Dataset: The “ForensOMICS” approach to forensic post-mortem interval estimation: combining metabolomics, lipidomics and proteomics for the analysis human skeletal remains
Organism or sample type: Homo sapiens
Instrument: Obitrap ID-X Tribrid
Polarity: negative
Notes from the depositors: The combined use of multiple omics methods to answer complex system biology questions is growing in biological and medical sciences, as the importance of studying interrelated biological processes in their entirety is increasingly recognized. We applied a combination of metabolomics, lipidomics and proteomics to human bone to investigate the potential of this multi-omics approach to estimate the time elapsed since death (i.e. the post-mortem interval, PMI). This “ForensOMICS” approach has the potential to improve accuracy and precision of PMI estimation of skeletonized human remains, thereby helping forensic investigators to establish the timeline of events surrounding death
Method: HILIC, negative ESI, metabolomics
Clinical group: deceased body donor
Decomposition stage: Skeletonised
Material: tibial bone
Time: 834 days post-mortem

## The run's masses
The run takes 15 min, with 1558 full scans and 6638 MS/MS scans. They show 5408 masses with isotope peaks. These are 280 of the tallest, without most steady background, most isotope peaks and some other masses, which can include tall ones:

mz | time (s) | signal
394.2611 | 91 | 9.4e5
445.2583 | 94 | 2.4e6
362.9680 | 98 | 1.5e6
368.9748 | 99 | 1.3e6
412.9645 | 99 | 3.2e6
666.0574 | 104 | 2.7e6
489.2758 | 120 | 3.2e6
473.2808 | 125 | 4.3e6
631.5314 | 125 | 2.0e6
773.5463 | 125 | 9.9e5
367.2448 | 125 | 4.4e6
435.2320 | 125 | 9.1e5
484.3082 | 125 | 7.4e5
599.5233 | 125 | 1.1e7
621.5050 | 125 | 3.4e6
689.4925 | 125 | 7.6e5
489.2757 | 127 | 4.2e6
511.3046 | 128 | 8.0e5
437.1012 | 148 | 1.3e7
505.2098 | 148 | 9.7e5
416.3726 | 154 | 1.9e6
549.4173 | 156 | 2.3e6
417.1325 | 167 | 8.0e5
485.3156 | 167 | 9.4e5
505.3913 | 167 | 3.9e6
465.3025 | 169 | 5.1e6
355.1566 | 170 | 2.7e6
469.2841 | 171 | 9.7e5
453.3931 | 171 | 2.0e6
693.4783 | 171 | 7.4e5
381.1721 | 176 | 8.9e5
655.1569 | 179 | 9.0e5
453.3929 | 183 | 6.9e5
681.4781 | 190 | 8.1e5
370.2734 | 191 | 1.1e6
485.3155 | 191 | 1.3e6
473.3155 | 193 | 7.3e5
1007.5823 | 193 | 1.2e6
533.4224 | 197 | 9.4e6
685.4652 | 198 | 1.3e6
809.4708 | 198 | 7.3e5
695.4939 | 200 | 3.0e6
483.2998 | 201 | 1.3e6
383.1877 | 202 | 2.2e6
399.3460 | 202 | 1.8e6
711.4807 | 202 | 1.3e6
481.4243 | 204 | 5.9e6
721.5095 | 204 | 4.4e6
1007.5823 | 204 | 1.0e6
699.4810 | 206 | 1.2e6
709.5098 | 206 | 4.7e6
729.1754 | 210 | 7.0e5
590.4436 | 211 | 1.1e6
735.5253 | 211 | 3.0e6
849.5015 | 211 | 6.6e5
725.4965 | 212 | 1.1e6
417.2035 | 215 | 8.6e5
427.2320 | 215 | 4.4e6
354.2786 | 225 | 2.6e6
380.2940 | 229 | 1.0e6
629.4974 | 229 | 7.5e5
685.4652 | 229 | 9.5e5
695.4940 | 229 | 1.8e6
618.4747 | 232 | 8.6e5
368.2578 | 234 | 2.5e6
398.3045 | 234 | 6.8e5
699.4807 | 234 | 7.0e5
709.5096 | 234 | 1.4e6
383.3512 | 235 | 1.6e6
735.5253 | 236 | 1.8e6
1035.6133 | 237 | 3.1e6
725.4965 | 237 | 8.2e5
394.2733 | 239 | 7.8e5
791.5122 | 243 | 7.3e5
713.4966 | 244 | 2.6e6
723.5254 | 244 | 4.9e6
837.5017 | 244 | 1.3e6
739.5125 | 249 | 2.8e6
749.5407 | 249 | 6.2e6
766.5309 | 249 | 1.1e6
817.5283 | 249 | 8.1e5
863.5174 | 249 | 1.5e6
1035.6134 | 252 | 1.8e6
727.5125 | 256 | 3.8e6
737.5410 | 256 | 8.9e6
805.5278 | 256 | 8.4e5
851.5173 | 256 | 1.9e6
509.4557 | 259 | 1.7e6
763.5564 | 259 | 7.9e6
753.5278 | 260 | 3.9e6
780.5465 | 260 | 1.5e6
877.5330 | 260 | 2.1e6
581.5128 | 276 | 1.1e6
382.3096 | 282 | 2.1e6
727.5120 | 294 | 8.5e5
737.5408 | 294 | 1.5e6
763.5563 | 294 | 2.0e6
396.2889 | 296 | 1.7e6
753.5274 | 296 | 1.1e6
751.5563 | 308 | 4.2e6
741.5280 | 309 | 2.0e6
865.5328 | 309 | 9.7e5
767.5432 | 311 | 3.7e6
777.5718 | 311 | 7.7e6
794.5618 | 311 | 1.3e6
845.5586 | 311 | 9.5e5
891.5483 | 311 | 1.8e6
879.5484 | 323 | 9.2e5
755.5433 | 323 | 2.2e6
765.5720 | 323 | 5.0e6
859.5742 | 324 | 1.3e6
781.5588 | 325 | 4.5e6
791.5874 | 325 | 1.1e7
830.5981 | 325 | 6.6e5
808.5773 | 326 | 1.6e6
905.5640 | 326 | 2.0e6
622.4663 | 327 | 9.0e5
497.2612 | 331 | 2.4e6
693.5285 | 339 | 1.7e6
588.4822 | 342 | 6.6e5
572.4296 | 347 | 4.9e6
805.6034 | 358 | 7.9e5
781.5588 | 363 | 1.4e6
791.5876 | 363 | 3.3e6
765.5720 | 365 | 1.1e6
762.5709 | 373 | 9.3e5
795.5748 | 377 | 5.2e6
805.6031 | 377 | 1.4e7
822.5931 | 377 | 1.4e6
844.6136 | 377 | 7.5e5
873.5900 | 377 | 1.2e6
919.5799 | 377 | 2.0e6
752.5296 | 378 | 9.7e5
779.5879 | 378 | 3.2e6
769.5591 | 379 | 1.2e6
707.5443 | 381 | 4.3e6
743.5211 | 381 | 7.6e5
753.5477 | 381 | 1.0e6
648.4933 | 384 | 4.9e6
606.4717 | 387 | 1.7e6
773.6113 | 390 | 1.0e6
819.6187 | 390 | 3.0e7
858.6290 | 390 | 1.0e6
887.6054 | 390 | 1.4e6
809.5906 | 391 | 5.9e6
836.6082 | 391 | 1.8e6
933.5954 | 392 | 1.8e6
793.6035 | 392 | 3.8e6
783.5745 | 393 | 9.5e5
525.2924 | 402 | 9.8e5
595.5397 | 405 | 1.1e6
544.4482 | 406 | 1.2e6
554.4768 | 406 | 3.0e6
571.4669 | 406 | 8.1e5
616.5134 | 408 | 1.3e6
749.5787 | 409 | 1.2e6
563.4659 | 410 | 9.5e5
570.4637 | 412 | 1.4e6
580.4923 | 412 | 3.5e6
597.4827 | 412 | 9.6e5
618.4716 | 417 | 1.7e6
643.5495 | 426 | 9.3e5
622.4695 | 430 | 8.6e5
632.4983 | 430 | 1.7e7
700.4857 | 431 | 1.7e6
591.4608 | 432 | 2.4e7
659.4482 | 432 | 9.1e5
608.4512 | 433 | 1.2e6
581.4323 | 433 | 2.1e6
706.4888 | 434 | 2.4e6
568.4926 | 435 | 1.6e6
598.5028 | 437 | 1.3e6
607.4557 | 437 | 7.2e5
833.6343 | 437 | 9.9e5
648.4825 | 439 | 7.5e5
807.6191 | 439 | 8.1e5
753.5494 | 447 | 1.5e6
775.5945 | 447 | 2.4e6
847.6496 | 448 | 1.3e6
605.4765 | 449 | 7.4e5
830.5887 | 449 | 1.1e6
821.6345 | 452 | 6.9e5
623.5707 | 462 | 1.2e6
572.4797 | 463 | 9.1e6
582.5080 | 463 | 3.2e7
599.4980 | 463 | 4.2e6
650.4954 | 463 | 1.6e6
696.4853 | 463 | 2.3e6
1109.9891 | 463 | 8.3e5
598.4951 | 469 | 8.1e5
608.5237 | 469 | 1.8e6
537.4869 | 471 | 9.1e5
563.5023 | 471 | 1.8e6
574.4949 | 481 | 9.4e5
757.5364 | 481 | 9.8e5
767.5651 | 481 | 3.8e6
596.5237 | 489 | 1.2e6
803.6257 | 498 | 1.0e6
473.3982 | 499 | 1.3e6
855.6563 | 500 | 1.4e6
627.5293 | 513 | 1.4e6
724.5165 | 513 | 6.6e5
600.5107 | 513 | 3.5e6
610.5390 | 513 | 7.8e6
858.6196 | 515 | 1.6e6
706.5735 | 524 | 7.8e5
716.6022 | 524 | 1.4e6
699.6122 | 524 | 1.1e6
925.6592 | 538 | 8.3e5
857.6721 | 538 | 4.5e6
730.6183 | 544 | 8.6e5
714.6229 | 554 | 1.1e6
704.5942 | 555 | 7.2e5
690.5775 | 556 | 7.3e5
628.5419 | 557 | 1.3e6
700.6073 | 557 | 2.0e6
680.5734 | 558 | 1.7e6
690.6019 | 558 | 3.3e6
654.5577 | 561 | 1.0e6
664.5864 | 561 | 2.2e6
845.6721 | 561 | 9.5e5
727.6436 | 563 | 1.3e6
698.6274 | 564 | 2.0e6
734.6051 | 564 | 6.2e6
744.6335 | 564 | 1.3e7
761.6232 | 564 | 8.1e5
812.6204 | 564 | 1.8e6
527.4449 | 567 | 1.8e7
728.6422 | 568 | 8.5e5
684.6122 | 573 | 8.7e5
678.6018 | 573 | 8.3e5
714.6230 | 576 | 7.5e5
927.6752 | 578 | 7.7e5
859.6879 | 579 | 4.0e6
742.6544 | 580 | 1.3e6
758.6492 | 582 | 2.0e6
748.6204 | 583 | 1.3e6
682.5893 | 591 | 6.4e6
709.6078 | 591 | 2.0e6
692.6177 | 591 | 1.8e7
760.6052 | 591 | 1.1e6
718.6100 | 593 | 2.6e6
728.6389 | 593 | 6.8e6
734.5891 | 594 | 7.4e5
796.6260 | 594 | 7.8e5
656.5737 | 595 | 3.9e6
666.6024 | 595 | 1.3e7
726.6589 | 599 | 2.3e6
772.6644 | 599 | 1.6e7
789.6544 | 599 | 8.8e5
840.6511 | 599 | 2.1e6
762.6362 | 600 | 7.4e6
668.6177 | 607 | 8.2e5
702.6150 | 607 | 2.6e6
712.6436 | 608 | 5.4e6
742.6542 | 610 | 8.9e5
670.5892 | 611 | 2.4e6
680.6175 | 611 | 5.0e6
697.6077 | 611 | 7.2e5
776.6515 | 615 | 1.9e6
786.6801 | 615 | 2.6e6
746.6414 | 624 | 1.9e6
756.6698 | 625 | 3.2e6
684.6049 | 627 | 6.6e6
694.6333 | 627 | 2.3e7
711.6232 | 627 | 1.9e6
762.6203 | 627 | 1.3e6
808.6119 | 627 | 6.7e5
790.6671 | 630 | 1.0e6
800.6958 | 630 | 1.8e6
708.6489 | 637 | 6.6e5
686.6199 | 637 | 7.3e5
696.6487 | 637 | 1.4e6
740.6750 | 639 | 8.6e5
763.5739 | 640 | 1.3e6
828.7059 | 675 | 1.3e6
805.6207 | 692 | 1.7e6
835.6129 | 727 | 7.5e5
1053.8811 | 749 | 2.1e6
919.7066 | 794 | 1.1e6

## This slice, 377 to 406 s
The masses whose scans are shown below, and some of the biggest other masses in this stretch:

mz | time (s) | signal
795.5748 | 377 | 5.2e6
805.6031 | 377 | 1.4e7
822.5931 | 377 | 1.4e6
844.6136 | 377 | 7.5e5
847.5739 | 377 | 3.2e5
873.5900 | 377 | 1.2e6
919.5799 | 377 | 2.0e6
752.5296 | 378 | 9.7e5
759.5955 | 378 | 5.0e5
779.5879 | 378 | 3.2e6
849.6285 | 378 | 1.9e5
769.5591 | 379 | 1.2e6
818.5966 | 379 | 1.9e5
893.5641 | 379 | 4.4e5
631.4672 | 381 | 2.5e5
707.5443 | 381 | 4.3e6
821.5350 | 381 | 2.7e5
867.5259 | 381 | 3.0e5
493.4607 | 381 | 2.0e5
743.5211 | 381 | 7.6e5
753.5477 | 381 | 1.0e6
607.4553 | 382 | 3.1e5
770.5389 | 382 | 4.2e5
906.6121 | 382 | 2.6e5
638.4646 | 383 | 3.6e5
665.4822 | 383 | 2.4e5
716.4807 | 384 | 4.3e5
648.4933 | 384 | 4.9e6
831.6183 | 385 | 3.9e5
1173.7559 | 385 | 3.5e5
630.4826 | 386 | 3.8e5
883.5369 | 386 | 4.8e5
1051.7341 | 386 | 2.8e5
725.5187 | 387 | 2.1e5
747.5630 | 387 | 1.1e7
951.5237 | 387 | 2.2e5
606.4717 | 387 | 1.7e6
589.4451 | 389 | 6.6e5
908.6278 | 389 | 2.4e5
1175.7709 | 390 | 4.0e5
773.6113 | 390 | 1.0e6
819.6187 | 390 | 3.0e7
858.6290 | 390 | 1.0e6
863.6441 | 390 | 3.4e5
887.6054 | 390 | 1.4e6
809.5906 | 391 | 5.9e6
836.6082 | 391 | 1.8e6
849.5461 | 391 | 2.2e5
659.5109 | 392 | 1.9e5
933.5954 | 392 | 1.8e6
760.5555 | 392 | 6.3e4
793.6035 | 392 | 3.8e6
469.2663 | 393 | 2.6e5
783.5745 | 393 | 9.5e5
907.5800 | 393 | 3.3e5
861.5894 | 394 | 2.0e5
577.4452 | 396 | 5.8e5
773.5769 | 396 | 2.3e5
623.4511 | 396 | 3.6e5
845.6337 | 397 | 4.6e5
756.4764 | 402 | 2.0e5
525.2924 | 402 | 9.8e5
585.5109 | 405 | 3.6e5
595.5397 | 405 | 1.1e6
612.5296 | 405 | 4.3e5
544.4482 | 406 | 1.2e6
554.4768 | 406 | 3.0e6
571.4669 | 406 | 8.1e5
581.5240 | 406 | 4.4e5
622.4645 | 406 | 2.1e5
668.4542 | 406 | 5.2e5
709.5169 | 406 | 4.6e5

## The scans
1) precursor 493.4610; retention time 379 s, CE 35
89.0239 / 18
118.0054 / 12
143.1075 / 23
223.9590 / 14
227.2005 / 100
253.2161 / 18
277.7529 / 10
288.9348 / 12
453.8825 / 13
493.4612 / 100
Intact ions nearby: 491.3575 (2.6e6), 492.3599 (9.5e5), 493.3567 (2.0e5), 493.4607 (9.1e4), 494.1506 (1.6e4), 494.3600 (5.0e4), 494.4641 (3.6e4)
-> Fragment formulas: 253.2161 C16H29O2-, 227.2005 C14H27O2-, 143.1075 C8H15O2-. Ion formula probably C32H61O3-. (p = 0.62) The spectrum may be mixed.
Structure candidates for C32H62O3 [M-H]-, most likely first:
[(Z,12R)-12-hydroxyoctadec-9-enyl] tetradecanoate, CCCCCCCCCCCCCC(=O)OCCCCCCCCC=CCC(O)CCCCCC, p=0.42
14-hydroxytetradecyl (Z)-octadec-9-enoate, CCCCCCCCC=CCCCCCCCC(=O)OCCCCCCCCCCCCCCO, p=0.04
not listed, p=0.54

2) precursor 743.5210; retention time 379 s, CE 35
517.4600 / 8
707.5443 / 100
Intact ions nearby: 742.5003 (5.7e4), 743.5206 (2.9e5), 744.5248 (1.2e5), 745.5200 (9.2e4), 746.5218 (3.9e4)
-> Losses from the precursor: HCl to 707.5443. Ion formula probably C42H76ClO8-.

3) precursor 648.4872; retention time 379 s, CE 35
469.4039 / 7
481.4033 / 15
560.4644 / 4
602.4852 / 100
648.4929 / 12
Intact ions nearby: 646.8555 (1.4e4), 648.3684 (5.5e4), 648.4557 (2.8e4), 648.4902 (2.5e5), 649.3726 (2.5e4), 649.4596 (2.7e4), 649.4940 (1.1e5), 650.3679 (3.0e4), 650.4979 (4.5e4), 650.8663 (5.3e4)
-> Composition C37H66N3O6-; not identified further. (p = 0.99) Class: Prenol lipids.

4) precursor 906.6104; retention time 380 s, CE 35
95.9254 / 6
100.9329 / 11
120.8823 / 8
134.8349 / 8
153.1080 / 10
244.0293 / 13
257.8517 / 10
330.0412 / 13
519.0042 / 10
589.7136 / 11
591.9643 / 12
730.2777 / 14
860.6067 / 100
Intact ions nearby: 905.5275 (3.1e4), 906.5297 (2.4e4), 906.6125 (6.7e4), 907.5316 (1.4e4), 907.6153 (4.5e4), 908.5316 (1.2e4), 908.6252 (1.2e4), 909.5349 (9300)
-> Losses from the precursor: CH2O2 to 860.6067. Ion formula probably C47H88NO15-. This scan alone may not settle the call. (p = 0.70)

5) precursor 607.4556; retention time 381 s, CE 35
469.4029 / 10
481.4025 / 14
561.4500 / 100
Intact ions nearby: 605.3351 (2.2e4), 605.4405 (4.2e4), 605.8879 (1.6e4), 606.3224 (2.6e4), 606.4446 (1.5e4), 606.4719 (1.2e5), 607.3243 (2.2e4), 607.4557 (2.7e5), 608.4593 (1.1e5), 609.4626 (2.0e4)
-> Fragments: 561.4500 C35H61O5-, 481.4025 C33H53O2-, 469.4029 C32H53O2-. Composition C36H63O7-; not identified further. (p = 0.98) Class: Prenol lipids.

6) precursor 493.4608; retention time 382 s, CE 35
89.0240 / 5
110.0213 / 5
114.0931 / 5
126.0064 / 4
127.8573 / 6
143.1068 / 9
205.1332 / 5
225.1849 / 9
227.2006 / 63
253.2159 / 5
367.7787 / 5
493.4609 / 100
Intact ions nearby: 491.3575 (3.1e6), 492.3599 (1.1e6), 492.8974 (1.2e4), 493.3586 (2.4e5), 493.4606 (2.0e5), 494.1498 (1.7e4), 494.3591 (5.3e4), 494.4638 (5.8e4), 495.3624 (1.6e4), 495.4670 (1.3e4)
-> Fragments: 227.2006 C14H27O2-, 225.1849 C14H25O2-, 143.1068 C8H15O2-, 89.0240 C3H5O3-. Ion formula probably C32H61O3-. (p = 0.62) The spectrum may be mixed.
Structure candidates for C32H62O3 [M-H]-, most likely first:
[(Z,12R)-12-hydroxyoctadec-9-enyl] tetradecanoate, CCCCCCCCCCCCCC(=O)OCCCCCCCCC=CCC(O)CCCCCC, p=0.42
14-hydroxytetradecyl (Z)-octadec-9-enoate, CCCCCCCCC=CCCCCCCCC(=O)OCCCCCCCCCCCCCCO, p=0.04
not listed, p=0.54

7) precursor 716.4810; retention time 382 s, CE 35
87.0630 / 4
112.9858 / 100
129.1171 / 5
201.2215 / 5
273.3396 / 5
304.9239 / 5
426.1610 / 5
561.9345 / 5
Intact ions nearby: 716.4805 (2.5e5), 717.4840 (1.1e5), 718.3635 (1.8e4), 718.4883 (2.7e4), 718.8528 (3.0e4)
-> Appears at about the same time as scan 3, and the two masses fit one molecule, C36H65N3O4, as [M+HCOO]- there and [M+HCOO+HCOONa]- here. The ion is then C38H67N3NaO8-.

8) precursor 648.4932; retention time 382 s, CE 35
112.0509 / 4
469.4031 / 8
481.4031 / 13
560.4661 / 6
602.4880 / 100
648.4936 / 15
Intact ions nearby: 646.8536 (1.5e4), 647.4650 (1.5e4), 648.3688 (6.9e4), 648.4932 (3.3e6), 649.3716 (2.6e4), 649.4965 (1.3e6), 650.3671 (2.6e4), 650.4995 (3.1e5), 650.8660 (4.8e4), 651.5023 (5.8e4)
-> Fragments: 602.4880 C36H64N3O4-, 112.0509 C4H6N3O-. Composition C37H66N3O6-; not identified further. (p = 0.99) Class: Prenol lipids.

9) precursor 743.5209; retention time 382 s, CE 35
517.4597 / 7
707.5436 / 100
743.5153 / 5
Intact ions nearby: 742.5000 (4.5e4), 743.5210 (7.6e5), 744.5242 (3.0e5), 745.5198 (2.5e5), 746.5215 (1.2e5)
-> Losses from the precursor: HCl to 707.5436. Ion formula probably C42H76ClO8-.

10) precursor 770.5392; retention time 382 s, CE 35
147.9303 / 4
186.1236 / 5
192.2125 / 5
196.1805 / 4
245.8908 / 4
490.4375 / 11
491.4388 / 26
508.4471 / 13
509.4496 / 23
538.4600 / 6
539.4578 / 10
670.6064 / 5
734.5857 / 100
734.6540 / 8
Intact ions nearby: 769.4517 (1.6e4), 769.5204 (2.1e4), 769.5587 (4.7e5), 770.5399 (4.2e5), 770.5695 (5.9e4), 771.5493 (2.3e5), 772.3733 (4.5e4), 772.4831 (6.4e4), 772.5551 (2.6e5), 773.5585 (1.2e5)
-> Elutes with scan 2, and together they fit one molecule, C42H76O8, as [M+Cl]- there and [M+NO3]- here. So this ion is probably C42H76NO11-.

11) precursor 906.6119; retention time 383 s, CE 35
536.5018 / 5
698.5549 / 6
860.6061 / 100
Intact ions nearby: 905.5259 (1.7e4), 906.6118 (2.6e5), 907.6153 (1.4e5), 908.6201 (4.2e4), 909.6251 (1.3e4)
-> Fragment formulas: 860.6061 C46H86NO13-, 698.5549 C40H76NO8-, 536.5018 C34H66NO3-. Composition C47H88NO15-; not identified further. (p = 0.99) Class: Sphingolipids.

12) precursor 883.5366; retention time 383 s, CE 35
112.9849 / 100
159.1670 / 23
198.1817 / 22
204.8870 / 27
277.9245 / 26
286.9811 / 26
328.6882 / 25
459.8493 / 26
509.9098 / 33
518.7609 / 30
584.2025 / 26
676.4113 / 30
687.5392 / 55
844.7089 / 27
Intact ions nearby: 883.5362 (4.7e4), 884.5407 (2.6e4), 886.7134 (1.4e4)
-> Ion formula probably C47H80O13P-. This scan alone may not settle the call. Much of the strong signal is not assigned to this ion.

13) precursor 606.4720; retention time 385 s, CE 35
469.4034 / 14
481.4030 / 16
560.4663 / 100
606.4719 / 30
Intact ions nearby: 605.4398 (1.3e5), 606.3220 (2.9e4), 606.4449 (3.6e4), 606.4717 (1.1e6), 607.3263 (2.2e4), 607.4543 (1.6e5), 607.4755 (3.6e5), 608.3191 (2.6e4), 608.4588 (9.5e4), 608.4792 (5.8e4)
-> Assigned product ions: 560.4663 C35H62NO4-, 481.4030 C33H53O2-, 469.4034 C32H53O2-. Composition C36H64NO6-; not identified further. (p = 0.98)

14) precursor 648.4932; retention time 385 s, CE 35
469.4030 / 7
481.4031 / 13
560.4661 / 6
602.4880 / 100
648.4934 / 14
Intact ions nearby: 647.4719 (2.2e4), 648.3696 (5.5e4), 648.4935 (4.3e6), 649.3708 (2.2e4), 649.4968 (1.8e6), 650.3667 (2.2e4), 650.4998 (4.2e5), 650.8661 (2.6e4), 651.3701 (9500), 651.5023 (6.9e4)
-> Composition C37H66N3O6-; not identified further. (p = 0.99) Class: Prenol lipids.

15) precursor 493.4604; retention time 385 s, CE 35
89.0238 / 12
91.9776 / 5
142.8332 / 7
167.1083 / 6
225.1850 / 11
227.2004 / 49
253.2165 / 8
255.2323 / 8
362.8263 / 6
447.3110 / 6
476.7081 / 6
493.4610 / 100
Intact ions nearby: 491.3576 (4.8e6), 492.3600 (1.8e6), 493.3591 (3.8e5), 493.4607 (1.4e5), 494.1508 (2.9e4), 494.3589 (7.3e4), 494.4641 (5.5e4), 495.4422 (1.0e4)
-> Assigned ions: 227.2004 C14H27O2-, 225.1850 C14H25O2-, 89.0238 C3H5O3-. Ion formula probably C32H61O3-. (p = 0.62) The spectrum may be mixed.
Structure candidates for C32H62O3 [M-H]-, most likely first:
[(Z,12R)-12-hydroxyoctadec-9-enyl] tetradecanoate, CCCCCCCCCCCCCC(=O)OCCCCCCCCC=CCC(O)CCCCCC, p=0.42
14-hydroxytetradecyl (Z)-octadec-9-enoate, CCCCCCCCC=CCCCCCCCC(=O)OCCCCCCCCCCCCCCO, p=0.04
not listed, p=0.54

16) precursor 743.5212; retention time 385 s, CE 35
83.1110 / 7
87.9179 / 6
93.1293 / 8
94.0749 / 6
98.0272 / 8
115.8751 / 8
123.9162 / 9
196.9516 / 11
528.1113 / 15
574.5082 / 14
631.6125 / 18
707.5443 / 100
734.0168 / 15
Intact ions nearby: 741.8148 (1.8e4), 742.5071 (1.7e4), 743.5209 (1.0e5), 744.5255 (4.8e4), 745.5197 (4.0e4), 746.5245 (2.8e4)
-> Losses from the precursor: HCl to 707.5443. Ion formula probably C42H76ClO8-.

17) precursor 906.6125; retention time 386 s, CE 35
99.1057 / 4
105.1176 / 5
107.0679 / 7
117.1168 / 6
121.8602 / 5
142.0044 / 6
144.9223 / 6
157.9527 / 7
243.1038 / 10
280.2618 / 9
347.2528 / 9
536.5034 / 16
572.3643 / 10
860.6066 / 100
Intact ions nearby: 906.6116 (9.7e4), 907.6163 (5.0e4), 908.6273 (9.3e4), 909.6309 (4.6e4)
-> Peaks explained: 860.6066 C46H86NO13-, 572.3643 C26H54NO12-, 536.5034 C34H66NO3-, 280.2618 C18H34NO-. Composition C47H88NO15-; not identified further. (p = 0.99) Class: Sphingolipids.

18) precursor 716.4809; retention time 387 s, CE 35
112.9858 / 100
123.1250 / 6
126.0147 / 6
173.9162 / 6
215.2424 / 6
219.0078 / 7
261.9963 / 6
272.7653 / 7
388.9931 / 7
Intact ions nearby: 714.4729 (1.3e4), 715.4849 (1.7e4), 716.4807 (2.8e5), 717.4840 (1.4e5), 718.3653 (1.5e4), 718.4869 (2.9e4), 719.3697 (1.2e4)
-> Comes out with scan 3, and together they fit one molecule, C36H65N3O4, as [M+HCOO]- there and [M+HCOO+HCOONa]- here. That would make the ion C38H67N3NaO8-.

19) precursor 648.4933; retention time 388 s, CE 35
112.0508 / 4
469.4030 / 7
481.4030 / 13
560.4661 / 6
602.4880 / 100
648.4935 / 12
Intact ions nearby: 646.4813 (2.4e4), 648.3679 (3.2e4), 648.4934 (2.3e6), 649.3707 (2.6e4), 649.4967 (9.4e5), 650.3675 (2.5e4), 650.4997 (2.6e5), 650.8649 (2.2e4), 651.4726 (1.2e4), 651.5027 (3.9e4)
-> Peaks explained: 602.4880 C36H64N3O4-, 112.0508 C4H6N3O-. Composition C37H66N3O6-; not identified further. (p = 0.99) Class: Prenol lipids.

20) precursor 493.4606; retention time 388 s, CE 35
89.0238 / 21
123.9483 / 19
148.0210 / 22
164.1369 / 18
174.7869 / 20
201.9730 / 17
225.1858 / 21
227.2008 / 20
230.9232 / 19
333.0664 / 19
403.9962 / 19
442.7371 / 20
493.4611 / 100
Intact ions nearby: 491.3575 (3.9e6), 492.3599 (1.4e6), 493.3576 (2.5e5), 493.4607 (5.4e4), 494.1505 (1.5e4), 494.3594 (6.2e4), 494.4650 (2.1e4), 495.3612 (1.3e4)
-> Ion formula probably C32H61O3-. This scan alone may not settle the call. Much of the strong signal is not assigned to this ion. The spectrum may be mixed.

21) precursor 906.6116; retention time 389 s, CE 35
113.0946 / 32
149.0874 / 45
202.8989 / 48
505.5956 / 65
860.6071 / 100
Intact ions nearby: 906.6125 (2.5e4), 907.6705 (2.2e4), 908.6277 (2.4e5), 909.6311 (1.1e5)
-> Losses from the precursor: CH2O2 to 860.6071. Ion formula probably C47H88NO15-. This scan alone may not settle the call.

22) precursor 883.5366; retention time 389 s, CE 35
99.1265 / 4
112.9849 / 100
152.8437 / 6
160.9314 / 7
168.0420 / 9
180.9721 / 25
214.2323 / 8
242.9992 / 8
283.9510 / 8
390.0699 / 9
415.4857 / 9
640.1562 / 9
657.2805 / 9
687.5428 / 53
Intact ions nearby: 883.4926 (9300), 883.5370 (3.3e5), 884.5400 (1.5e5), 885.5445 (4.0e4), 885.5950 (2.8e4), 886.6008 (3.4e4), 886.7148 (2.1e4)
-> Ion formula probably C47H80O13P-. This scan alone may not settle the call. Much of the strong signal is not assigned to this ion.

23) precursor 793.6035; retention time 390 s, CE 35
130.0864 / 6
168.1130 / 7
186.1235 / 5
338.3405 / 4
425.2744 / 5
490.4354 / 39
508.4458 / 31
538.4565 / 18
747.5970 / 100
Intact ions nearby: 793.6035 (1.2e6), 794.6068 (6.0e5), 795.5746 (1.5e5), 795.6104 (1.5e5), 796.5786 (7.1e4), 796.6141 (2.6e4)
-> Losses from the precursor: CH2O2 to 747.5970. Ion formula probably C42H86N2O9P-. This scan alone may not settle the call. (p = 0.73)

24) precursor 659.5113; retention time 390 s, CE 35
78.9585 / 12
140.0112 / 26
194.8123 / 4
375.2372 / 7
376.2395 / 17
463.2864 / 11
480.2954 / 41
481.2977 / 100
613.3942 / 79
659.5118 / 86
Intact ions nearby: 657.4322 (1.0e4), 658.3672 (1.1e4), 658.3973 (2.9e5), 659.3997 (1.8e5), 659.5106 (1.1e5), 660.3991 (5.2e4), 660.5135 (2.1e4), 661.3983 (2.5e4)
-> Peaks explained: 140.0112 C2H7NO4P-, 78.9585 O3P-. Ion formula probably C36H72N2O6P-. Much of the strong signal is not assigned to this ion. The spectrum may be mixed.

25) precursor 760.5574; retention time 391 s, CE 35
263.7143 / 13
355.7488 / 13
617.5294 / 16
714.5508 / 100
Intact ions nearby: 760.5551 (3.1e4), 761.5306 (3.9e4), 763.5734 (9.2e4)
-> Losses from the precursor: CH2O2 to 714.5508. Peaks explained: 714.5508 C40H76NO9-, 617.5294 C36H73O7-. Ion formula probably C41H78NO11-. (p = 0.54)

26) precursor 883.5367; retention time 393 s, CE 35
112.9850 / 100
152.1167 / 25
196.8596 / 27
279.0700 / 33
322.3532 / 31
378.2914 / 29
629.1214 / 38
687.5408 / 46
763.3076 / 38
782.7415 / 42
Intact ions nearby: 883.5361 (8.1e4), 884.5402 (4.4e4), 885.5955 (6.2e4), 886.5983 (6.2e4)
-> Ion formula probably C47H80O13P-. This scan alone may not settle the call. Much of the strong signal is not assigned to this ion.

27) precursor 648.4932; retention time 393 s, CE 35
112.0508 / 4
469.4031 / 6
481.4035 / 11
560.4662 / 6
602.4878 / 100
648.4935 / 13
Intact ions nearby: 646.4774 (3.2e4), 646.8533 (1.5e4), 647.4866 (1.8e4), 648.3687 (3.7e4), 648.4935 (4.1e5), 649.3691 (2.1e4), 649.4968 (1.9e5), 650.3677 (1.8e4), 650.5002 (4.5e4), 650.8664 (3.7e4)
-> Fragment formulas: 602.4878 C36H64N3O4-, 112.0508 C4H6N3O-. Composition C37H66N3O6-; not identified further. (p = 0.99) Class: Prenol lipids.

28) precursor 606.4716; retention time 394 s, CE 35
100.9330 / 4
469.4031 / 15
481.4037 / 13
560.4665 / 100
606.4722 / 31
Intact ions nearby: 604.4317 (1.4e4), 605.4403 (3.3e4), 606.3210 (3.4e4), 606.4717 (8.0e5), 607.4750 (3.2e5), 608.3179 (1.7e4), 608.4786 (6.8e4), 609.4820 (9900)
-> Fragment formulas: 560.4665 C35H62NO4-, 481.4037 C33H53O2-, 469.4031 C32H53O2-. Composition C36H64NO6-; not identified further. (p = 0.98)

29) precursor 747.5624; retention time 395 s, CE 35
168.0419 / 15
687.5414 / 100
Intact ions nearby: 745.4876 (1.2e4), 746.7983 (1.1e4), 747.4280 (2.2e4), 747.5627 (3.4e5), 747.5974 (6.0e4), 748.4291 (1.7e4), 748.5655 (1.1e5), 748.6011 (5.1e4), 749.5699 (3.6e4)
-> Fragments: 687.5414 C38H76N2O6P-, 168.0419 C4H11NO4P-. SM 34:1;O2, C39H79N2O6P, [M+HCOO]-; sphingomyelin by its class-specific fragments. Sum composition; the individual chains are not resolved.

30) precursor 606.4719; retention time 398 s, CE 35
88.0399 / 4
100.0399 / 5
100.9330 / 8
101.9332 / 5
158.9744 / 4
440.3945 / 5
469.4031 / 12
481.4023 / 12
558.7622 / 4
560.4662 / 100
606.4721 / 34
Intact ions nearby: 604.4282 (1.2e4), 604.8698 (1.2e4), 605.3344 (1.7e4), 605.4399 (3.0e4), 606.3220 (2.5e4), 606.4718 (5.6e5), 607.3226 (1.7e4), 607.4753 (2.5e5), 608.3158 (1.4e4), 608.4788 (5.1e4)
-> Composition C36H64NO6-; not identified further. (p = 0.98)

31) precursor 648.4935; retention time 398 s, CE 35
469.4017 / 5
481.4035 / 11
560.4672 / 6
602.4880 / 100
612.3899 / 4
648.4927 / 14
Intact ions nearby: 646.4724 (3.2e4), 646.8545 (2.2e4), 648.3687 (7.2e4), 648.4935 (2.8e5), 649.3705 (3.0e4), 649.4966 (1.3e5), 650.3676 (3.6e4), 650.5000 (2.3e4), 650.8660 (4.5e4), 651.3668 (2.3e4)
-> Composition C37H66N3O6-; not identified further. (p = 0.99) Class: Prenol lipids.

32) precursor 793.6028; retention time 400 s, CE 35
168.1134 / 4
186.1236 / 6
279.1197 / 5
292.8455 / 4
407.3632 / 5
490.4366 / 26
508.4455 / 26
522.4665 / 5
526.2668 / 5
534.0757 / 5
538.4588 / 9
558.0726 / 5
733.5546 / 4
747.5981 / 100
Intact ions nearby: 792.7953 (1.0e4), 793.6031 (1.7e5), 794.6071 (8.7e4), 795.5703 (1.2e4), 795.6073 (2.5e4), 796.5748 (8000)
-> Losses from the precursor: CH2O2 to 747.5981. Ion formula probably C42H86N2O9P-. This scan alone may not settle the call. (p = 0.73)

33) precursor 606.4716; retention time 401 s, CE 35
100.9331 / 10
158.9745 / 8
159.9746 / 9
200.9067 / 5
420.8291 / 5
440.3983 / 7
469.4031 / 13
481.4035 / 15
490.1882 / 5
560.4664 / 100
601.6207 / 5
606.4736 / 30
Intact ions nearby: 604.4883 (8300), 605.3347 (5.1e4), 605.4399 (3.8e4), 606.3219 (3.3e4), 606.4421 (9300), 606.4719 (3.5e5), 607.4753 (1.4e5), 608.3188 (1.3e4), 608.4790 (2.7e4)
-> Assigned ions: 560.4664 C35H62NO4-, 481.4035 C33H53O2-, 469.4031 C32H53O2-. Composition C36H64NO6-; not identified further. (p = 0.98)

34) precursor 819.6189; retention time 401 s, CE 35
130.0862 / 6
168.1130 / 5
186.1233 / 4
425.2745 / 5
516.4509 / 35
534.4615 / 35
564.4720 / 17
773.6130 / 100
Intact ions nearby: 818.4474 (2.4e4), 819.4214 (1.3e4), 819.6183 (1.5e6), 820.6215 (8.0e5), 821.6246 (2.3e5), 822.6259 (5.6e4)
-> Losses from the precursor: CH2O2 to 773.6130. Ion formula probably C49H85O9-. What was isolated is the M+2 isotope of that ion.

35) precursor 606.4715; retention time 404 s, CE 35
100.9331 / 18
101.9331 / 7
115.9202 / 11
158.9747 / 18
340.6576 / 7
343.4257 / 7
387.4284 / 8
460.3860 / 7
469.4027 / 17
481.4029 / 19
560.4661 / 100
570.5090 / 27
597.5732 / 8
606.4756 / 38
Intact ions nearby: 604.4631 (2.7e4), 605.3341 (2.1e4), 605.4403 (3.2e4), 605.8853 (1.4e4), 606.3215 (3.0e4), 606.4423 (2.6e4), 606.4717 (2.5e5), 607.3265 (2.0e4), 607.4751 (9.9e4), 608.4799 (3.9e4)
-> Losses from the precursor: CH2O2 to 560.4661. Ion formula probably C34H65NNaO6-. This ion alone may not settle the call. (p = 0.89)

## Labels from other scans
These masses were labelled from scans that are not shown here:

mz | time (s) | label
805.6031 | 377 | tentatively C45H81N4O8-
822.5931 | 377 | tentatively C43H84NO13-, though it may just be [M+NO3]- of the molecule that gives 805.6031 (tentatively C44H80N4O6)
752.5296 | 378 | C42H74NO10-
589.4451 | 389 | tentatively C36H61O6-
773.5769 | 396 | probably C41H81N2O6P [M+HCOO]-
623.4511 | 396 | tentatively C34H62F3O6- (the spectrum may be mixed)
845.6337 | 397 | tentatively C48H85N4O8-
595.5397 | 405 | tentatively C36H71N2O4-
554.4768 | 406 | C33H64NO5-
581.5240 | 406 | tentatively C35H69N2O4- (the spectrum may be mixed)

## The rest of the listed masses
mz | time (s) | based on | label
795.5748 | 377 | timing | probably [M+Cl]- of the molecule that gives 805.6031 (tentatively C44H80N4O6)
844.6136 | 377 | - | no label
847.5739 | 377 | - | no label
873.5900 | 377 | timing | probably [M+HCOO+HCOONa]- of the molecule that gives 805.6031 (tentatively C44H80N4O6)
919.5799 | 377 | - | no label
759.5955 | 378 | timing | probably [M-H]- of the molecule that gives 805.6031 (tentatively C44H80N4O6)
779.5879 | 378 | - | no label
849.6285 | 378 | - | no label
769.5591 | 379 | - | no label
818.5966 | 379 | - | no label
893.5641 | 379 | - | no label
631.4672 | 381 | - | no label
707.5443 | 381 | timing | probably [M-H]- of the molecule that gives 743.5211 (tentatively C42H76O8)
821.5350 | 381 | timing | probably [M+CF3COO]- of the molecule that gives 743.5211 (tentatively C42H76O8)
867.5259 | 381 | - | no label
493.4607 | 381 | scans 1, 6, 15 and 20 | tentatively C32H61O3- (the spectrum may be mixed)
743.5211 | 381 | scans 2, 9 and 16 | tentatively C42H76ClO8-, which with 707.5443, 753.5477, 770.5389 and 821.5350 fits [M+Cl]- of C42H76O8
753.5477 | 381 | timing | probably [M+HCOO]- of the molecule that gives 743.5211 (tentatively C42H76O8)
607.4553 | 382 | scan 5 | C36H63O7-
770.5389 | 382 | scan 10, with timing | probably [M+NO3]- of the molecule that gives 743.5211 (tentatively C42H76O8)
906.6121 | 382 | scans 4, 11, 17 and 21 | tentatively C47H88NO15-
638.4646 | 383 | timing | probably [M+Cl]- of the molecule that gives 648.4933 (C36H65N3O4)
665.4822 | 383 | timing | probably [M+NO3]- of the molecule that gives 648.4933 (C36H65N3O4)
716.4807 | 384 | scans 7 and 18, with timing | probably [M+HCOO+HCOONa]- of the molecule that gives 648.4933 (C36H65N3O4)
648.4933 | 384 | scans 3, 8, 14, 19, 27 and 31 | C37H66N3O6-, which with 638.4646, 665.4822 and 716.4807 fits [M+HCOO]- of C36H65N3O4
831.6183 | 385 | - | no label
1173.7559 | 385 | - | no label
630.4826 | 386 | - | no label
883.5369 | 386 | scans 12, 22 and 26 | tentatively C47H80O13P- (the spectrum may be mixed)
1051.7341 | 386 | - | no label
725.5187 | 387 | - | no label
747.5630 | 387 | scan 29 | SM 34:1;O2, C39H79N2O6P [M+HCOO]-
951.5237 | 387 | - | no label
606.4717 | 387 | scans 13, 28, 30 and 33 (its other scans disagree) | C36H64NO6-
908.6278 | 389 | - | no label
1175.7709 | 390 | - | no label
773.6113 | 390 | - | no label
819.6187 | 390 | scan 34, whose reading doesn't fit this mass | no label
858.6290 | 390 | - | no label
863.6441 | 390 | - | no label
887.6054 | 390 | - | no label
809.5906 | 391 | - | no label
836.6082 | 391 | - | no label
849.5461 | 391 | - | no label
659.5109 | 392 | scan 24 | tentatively C36H72N2O6P- (the spectrum may be mixed)
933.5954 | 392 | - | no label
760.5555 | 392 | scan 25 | tentatively C41H78NO11-
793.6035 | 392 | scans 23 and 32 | tentatively C42H86N2O9P-, which with 783.5745 and 861.5894 fits [M+HCOO]- of C41H85N2O7P
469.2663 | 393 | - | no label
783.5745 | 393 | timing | probably [M+Cl]- of the molecule that gives 793.6035 (tentatively C41H85N2O7P)
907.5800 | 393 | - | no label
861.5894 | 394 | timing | probably [M+HCOO+HCOONa]- of the molecule that gives 793.6035 (tentatively C41H85N2O7P)
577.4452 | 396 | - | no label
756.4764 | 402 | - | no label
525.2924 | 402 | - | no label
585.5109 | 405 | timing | probably [M+Cl]- of the molecule that gives 595.5397 (tentatively C35H70N2O2)
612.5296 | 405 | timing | probably [M+NO3]- of the molecule that gives 595.5397 (tentatively C35H70N2O2)
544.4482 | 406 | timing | probably [M+Cl]- of the molecule that gives 554.4768 (C32H63NO3)
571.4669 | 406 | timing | probably [M+NO3]- of the molecule that gives 554.4768 (C32H63NO3)
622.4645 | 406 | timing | probably [M+HCOO+HCOONa]- of the molecule that gives 554.4768 (C32H63NO3)
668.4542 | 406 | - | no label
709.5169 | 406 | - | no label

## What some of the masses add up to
- At 377 s, 4 masses probably come from one molecule, C44H80N4O6: 805.6031 [M+HCOO]-, 759.5955 [M-H]-, 795.5748 [M+Cl]- and 873.5900 [M+HCOO+HCOONa]-.
- At 381 s, 5 masses probably come from one molecule, C42H76O8: 743.5211 [M+Cl]-, 707.5443 [M-H]-, 753.5477 [M+HCOO]-, 770.5389 [M+NO3]- and 821.5350 [M+CF3COO]-.
- At 384 s, 4 masses probably come from one molecule, C36H65N3O4: 648.4933 [M+HCOO]-, 638.4646 [M+Cl]-, 665.4822 [M+NO3]- and 716.4807 [M+HCOO+HCOONa]-.
- At 392 s, 3 masses probably come from one molecule, C41H85N2O7P: 793.6035 [M+HCOO]-, 783.5745 [M+Cl]- and 861.5894 [M+HCOO+HCOONa]-.
- At 405 s, 3 masses probably come from one molecule, C35H70N2O2: 595.5397 [M+HCOO]-, 585.5109 [M+Cl]- and 612.5296 [M+NO3]-.
- At 406 s, 4 masses probably come from one molecule, C32H63NO3: 554.4768 [M+HCOO]-, 544.4482 [M+Cl]-, 571.4669 [M+NO3]- and 622.4645 [M+HCOO+HCOONa]-.